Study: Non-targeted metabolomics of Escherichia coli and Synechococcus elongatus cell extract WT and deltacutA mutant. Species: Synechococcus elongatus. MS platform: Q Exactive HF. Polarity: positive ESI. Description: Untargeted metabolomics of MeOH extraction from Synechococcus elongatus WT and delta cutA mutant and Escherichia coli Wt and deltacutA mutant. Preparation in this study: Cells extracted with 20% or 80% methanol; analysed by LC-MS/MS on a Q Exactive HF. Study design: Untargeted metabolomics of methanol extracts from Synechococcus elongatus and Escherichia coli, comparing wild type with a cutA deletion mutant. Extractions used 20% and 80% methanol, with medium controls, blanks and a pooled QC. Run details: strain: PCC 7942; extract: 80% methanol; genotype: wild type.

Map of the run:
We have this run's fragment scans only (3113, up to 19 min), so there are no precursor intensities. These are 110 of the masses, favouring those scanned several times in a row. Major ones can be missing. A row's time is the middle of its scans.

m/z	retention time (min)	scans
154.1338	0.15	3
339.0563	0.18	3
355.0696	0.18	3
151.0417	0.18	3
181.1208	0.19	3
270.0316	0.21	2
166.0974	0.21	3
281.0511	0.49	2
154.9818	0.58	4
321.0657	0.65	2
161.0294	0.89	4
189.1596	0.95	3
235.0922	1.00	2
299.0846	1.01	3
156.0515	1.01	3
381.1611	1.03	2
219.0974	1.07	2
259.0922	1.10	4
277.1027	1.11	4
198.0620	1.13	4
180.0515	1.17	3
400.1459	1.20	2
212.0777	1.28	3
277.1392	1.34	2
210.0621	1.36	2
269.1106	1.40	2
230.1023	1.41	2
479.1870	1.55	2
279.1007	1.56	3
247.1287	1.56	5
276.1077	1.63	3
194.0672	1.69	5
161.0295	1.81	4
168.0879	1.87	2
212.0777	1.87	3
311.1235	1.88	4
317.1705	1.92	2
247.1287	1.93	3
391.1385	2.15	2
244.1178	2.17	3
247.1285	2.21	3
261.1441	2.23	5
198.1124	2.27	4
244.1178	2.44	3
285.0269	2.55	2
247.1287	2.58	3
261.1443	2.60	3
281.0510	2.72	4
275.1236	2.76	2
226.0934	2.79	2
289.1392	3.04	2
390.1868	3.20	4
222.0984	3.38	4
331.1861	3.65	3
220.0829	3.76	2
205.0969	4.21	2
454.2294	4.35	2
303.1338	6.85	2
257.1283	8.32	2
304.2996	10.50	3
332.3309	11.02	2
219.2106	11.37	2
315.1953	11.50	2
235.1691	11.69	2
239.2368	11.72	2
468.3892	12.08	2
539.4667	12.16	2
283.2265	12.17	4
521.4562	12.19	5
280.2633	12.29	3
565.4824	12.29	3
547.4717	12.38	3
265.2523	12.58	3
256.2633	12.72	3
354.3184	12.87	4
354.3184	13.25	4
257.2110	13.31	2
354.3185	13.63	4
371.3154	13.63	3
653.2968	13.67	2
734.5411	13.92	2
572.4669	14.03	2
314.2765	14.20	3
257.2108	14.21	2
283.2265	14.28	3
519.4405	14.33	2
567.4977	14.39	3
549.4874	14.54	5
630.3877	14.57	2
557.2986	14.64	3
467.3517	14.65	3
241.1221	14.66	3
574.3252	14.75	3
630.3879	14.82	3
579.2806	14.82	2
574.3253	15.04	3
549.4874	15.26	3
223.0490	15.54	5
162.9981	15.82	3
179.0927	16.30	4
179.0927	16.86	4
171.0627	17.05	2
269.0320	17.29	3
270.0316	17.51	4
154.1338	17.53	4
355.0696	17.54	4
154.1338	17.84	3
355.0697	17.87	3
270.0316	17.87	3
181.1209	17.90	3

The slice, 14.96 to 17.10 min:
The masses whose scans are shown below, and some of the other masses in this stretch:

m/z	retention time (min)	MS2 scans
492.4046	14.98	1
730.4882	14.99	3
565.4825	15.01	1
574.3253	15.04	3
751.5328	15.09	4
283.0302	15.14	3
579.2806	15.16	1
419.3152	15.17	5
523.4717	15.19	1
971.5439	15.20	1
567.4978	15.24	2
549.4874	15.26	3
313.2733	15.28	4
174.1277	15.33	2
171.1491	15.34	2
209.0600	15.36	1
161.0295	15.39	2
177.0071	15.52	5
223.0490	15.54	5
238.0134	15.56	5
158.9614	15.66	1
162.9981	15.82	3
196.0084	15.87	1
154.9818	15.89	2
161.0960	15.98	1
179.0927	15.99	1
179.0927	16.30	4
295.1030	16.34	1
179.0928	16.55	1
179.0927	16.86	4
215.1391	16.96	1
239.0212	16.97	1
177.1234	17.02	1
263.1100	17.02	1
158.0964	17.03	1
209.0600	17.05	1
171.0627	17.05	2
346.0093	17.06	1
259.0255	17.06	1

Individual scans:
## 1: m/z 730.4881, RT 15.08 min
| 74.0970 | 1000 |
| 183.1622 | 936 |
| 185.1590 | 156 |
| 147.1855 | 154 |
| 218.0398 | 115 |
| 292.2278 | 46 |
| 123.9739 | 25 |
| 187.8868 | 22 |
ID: Fragments with one fitting formula: 74.0970 C4H12N+. Candidate ion formulas, none certain: C42H68NO9+, score 0.32.

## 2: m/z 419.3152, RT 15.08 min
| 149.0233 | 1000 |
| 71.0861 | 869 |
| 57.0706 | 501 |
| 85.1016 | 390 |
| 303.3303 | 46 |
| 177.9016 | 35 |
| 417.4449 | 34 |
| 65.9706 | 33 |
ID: Fragments with one fitting formula: 149.0233 C8H5O3+, 85.1016 C6H13+, 71.0861 C5H11+.

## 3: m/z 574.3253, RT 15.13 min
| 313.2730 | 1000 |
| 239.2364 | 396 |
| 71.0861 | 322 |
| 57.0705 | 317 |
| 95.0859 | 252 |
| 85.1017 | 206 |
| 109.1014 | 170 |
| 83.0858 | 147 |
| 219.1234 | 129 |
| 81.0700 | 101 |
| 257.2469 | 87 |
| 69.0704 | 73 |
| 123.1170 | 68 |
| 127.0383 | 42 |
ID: The ion is C25H52NO11S+. (p = 0.98).
Peak formulas, by exact mass:
- m/z 57.0705 C4H9+
- m/z 69.0704 C5H9+
- m/z 71.0861 C5H11+
- m/z 81.0700 C6H9+
- m/z 83.0858 C6H11+
- m/z 85.1017 C6H13+
- m/z 95.0859 C7H11+
- m/z 109.1014 C8H13+
- m/z 123.1170 C9H15+
- m/z 127.0383 C6H7O3+
- m/z 219.1234 C10H19O5+

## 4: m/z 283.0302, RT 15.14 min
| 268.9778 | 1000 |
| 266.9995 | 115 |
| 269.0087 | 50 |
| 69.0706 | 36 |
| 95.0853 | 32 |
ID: Likely inorganic or metal-containing ion. A better scan would help confirm this. (p = 0.78)

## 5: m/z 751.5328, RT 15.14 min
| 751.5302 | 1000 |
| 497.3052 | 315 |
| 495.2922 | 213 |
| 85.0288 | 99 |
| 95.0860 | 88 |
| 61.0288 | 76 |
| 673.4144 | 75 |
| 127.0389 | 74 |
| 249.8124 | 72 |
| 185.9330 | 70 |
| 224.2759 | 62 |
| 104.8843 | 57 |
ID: Fragments with one fitting formula: 127.0389 C6H7O3+, 95.0860 C7H11+, 85.0288 C4H5O2+, 61.0288 C2H5O2+.

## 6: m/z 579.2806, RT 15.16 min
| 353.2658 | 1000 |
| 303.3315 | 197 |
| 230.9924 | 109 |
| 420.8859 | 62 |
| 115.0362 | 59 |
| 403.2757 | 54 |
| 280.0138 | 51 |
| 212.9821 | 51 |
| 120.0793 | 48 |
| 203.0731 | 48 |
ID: Ion formula probably C25H48NaO11S+.

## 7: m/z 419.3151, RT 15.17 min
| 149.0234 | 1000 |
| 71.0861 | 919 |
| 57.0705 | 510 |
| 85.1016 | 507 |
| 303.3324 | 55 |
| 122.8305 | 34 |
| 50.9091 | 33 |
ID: Fragments with one fitting formula: 149.0234 C8H5O3+, 85.1016 C6H13+, 71.0861 C5H11+.

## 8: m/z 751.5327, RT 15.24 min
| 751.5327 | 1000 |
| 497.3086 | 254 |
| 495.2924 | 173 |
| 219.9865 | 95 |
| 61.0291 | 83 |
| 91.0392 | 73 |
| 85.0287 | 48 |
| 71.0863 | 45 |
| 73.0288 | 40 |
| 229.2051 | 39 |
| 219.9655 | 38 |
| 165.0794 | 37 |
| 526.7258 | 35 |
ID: Fragments with one fitting formula: 91.0392 C3H7O3+, 85.0287 C4H5O2+, 73.0288 C3H5O2+.

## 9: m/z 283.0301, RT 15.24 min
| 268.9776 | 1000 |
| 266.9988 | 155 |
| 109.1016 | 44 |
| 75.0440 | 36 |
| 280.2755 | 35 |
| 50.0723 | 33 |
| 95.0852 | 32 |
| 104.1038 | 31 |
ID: Likely inorganic or metal-containing ion. A better scan would help confirm this. (p = 0.78)

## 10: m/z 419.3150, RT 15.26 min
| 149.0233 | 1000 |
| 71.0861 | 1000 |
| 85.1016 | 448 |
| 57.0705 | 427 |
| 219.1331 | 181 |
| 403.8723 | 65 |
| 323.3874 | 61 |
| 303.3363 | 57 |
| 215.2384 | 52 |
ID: Candidate ion formulas, none certain: C26H43O4+, score 0.78. The first would be C26H42O4 as [M+H]+. Assuming C26H43O4+: peaks explained: 215.2384 C14H31O+, 149.0233 C8H5O3+, 85.1016 C6H13+, 71.0861 C5H11+, 57.0705 C4H9+. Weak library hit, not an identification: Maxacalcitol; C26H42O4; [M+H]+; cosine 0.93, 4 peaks.

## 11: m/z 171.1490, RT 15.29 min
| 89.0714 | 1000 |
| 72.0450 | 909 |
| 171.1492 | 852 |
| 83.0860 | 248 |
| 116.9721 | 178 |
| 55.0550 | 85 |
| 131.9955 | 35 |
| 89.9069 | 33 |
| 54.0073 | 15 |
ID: C9H19N2O+; most likely C9H18N2O as [M+H]+. No structure assigned. (p = 0.89).
Structure candidates for C9H18N2O [M+H]+, most likely first:
- 3-Cyclohexyl-1,1-dimethylurea, CN(C)C(=O)NC1CCCCC1, p=0.28
- none of these, p=0.72
Peak formulas, by exact mass:
- m/z 55.0550 C4H7+ (C5H12N2O lost)
- m/z 72.0450 C3H6NO+ (C6H13N lost)
- m/z 83.0860 C6H11+ (C3H8N2O lost)
- m/z 89.0714 C3H9N2O+ (C6H10 lost)
- m/z 171.1492 C9H19N2O+ precursor

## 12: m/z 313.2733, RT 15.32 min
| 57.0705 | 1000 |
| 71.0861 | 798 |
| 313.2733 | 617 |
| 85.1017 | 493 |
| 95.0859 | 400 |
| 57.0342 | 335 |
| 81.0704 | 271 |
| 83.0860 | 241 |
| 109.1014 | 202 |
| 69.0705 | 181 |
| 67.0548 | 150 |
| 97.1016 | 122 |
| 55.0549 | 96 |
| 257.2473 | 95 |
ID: Likely the lipid MG 16:0 (C19H38O4, [M+H-H2O]+). (p = 0.84).
Peak formulas, by exact mass:
- m/z 55.0549 C4H7+
- m/z 57.0342 C3H5O+
- m/z 57.0705 C4H9+
- m/z 67.0548 C5H7+
- m/z 69.0705 C5H9+
- m/z 71.0861 C5H11+
- m/z 81.0704 C6H9+
- m/z 83.0860 C6H11+
- m/z 85.1017 C6H13+
- m/z 95.0859 C7H11+
- m/z 97.1016 C7H13+
- m/z 109.1014 C8H13+
- m/z 257.2473 C16H33O2+ (C3H4O lost)
- m/z 313.2733 C19H37O3+ precursor

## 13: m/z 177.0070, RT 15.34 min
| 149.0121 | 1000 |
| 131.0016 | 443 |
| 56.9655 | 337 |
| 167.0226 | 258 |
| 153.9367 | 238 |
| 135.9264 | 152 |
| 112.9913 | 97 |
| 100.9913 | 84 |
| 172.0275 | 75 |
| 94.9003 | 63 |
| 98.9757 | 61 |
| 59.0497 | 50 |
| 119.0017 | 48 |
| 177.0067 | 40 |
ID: Likely calcium adduct ion: CaC4H9O5+. (p = 0.97)

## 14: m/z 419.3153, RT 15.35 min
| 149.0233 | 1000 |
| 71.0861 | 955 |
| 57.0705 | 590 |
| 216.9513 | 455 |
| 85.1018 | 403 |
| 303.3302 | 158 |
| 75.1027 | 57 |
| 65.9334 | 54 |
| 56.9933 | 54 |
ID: Fragments with one fitting formula: 149.0233 C8H5O3+, 85.1018 C6H13+, 71.0861 C5H11+.

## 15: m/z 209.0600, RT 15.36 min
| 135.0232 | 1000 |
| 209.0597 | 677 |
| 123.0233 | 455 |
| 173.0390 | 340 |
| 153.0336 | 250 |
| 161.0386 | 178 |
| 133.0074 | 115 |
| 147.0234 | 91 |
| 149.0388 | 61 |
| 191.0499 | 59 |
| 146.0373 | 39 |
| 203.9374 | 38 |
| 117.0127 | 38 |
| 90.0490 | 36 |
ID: Neutral losses: 2 H2O to 173.0390. Candidate ion formulas, none certain: C14H9O2+, score 0.87.

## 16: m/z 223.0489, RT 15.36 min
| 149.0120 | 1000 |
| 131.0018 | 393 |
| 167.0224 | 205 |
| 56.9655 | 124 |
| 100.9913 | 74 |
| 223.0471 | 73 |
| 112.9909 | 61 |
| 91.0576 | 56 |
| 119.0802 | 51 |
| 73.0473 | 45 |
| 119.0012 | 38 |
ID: Likely calcium adduct ion: CaC6H15O6+. (p = 0.86)

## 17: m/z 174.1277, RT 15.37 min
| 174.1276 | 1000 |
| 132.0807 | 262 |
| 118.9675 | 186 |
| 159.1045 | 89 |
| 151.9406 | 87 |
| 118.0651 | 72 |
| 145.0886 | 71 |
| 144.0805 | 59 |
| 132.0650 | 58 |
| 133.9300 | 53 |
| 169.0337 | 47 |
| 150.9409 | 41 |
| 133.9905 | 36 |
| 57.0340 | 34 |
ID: The ion is C12H16N+.

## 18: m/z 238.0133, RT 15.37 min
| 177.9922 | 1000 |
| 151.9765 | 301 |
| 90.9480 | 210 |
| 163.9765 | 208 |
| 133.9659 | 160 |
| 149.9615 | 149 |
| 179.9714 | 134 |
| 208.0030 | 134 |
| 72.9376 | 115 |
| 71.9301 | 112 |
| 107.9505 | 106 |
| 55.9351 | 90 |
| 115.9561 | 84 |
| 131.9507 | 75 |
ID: Likely inorganic or metal-containing ion. (p = 0.80)

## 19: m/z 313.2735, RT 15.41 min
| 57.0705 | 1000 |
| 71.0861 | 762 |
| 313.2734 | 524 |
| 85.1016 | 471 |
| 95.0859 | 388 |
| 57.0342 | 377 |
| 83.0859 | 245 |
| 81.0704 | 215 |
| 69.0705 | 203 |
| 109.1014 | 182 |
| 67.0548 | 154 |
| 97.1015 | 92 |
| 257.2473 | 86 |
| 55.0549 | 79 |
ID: Likely the lipid MG 16:0 (C19H38O4, [M+H-H2O]+). (p = 0.84).
Peak formulas, by exact mass:
- m/z 55.0549 C4H7+
- m/z 57.0342 C3H5O+
- m/z 57.0705 C4H9+
- m/z 67.0548 C5H7+
- m/z 69.0705 C5H9+
- m/z 71.0861 C5H11+
- m/z 81.0704 C6H9+
- m/z 83.0859 C6H11+
- m/z 85.1016 C6H13+
- m/z 95.0859 C7H11+
- m/z 97.1015 C7H13+
- m/z 109.1014 C8H13+
- m/z 257.2473 C16H33O2+ (C3H4O lost)
- m/z 313.2734 C19H37O3+ precursor

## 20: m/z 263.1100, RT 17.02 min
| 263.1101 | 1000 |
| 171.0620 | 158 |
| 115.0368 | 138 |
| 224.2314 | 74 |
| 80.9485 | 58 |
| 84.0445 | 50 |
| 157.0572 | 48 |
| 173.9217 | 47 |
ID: The ion is C9H20NaO7+. A better scan would help confirm this.

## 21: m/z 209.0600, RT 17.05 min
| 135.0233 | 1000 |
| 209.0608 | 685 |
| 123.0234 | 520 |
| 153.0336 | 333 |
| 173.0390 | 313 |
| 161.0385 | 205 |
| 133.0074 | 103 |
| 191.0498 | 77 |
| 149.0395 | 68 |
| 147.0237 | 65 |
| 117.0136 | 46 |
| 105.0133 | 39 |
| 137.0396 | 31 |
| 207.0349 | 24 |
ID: Neutral losses: 2 H2O to 173.0390. Candidate ion formulas, none certain: C14H9O2+, score 0.88.

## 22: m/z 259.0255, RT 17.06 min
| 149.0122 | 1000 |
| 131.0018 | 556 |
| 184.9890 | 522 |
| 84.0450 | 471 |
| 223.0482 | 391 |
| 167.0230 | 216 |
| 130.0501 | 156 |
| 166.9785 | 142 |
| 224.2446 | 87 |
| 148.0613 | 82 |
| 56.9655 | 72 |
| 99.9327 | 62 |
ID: Likely metal adduct ion. (p = 0.63)

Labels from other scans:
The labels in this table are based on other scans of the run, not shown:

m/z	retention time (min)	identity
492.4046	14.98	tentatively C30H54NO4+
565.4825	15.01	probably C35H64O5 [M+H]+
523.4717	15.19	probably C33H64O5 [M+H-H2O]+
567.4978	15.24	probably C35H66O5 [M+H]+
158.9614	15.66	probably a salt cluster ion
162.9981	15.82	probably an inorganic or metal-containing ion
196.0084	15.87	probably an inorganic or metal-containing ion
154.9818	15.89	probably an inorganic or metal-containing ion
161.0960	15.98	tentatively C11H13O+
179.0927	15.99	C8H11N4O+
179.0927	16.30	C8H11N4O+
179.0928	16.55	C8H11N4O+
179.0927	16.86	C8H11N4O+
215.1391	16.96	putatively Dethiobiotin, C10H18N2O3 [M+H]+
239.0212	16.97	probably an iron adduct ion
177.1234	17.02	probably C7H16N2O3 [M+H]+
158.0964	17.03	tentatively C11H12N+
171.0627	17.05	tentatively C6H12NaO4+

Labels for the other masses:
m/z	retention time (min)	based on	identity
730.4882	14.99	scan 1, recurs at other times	unknown (perhaps background, or a peak's tail)
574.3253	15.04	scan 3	C25H52NO11S+
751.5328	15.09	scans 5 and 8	unknown
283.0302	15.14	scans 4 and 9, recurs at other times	probably an inorganic or metal-containing ion (perhaps background, or a peak's tail)
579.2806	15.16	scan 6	tentatively C25H48NaO11S+
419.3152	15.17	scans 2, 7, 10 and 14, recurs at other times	unknown (perhaps background, or a peak's tail)
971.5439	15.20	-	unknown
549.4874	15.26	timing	probably [M+H-H2O]+ of the molecule that gives 567.4978 (C35H66O5)
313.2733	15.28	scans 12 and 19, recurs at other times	likely MG 16:0, C19H38O4 [M+H-H2O]+ (perhaps background, or a peak's tail)
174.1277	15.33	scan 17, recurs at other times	probably C12H16N+ (perhaps background, or a peak's tail)
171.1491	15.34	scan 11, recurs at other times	probably C9H18N2O [M+H]+ (perhaps background, or a peak's tail)
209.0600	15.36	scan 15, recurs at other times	unknown (perhaps background, or a peak's tail)
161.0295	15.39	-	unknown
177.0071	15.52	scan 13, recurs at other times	probably a calcium adduct ion (perhaps background, or a peak's tail)
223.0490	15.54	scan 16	probably a calcium adduct ion
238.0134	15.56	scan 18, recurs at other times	probably an inorganic or metal-containing ion (perhaps background, or a peak's tail)
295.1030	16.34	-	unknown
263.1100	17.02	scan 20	probably C9H20NaO7+
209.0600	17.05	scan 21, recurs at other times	unknown (perhaps background, or a peak's tail)
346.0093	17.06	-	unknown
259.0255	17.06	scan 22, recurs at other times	probably a metal adduct ion (perhaps background, or a peak's tail)

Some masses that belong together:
- At 15.24 min, 2 masses probably come from one molecule, C35H66O5: 567.4978 [M+H]+ and 549.4874 [M+H-H2O]+.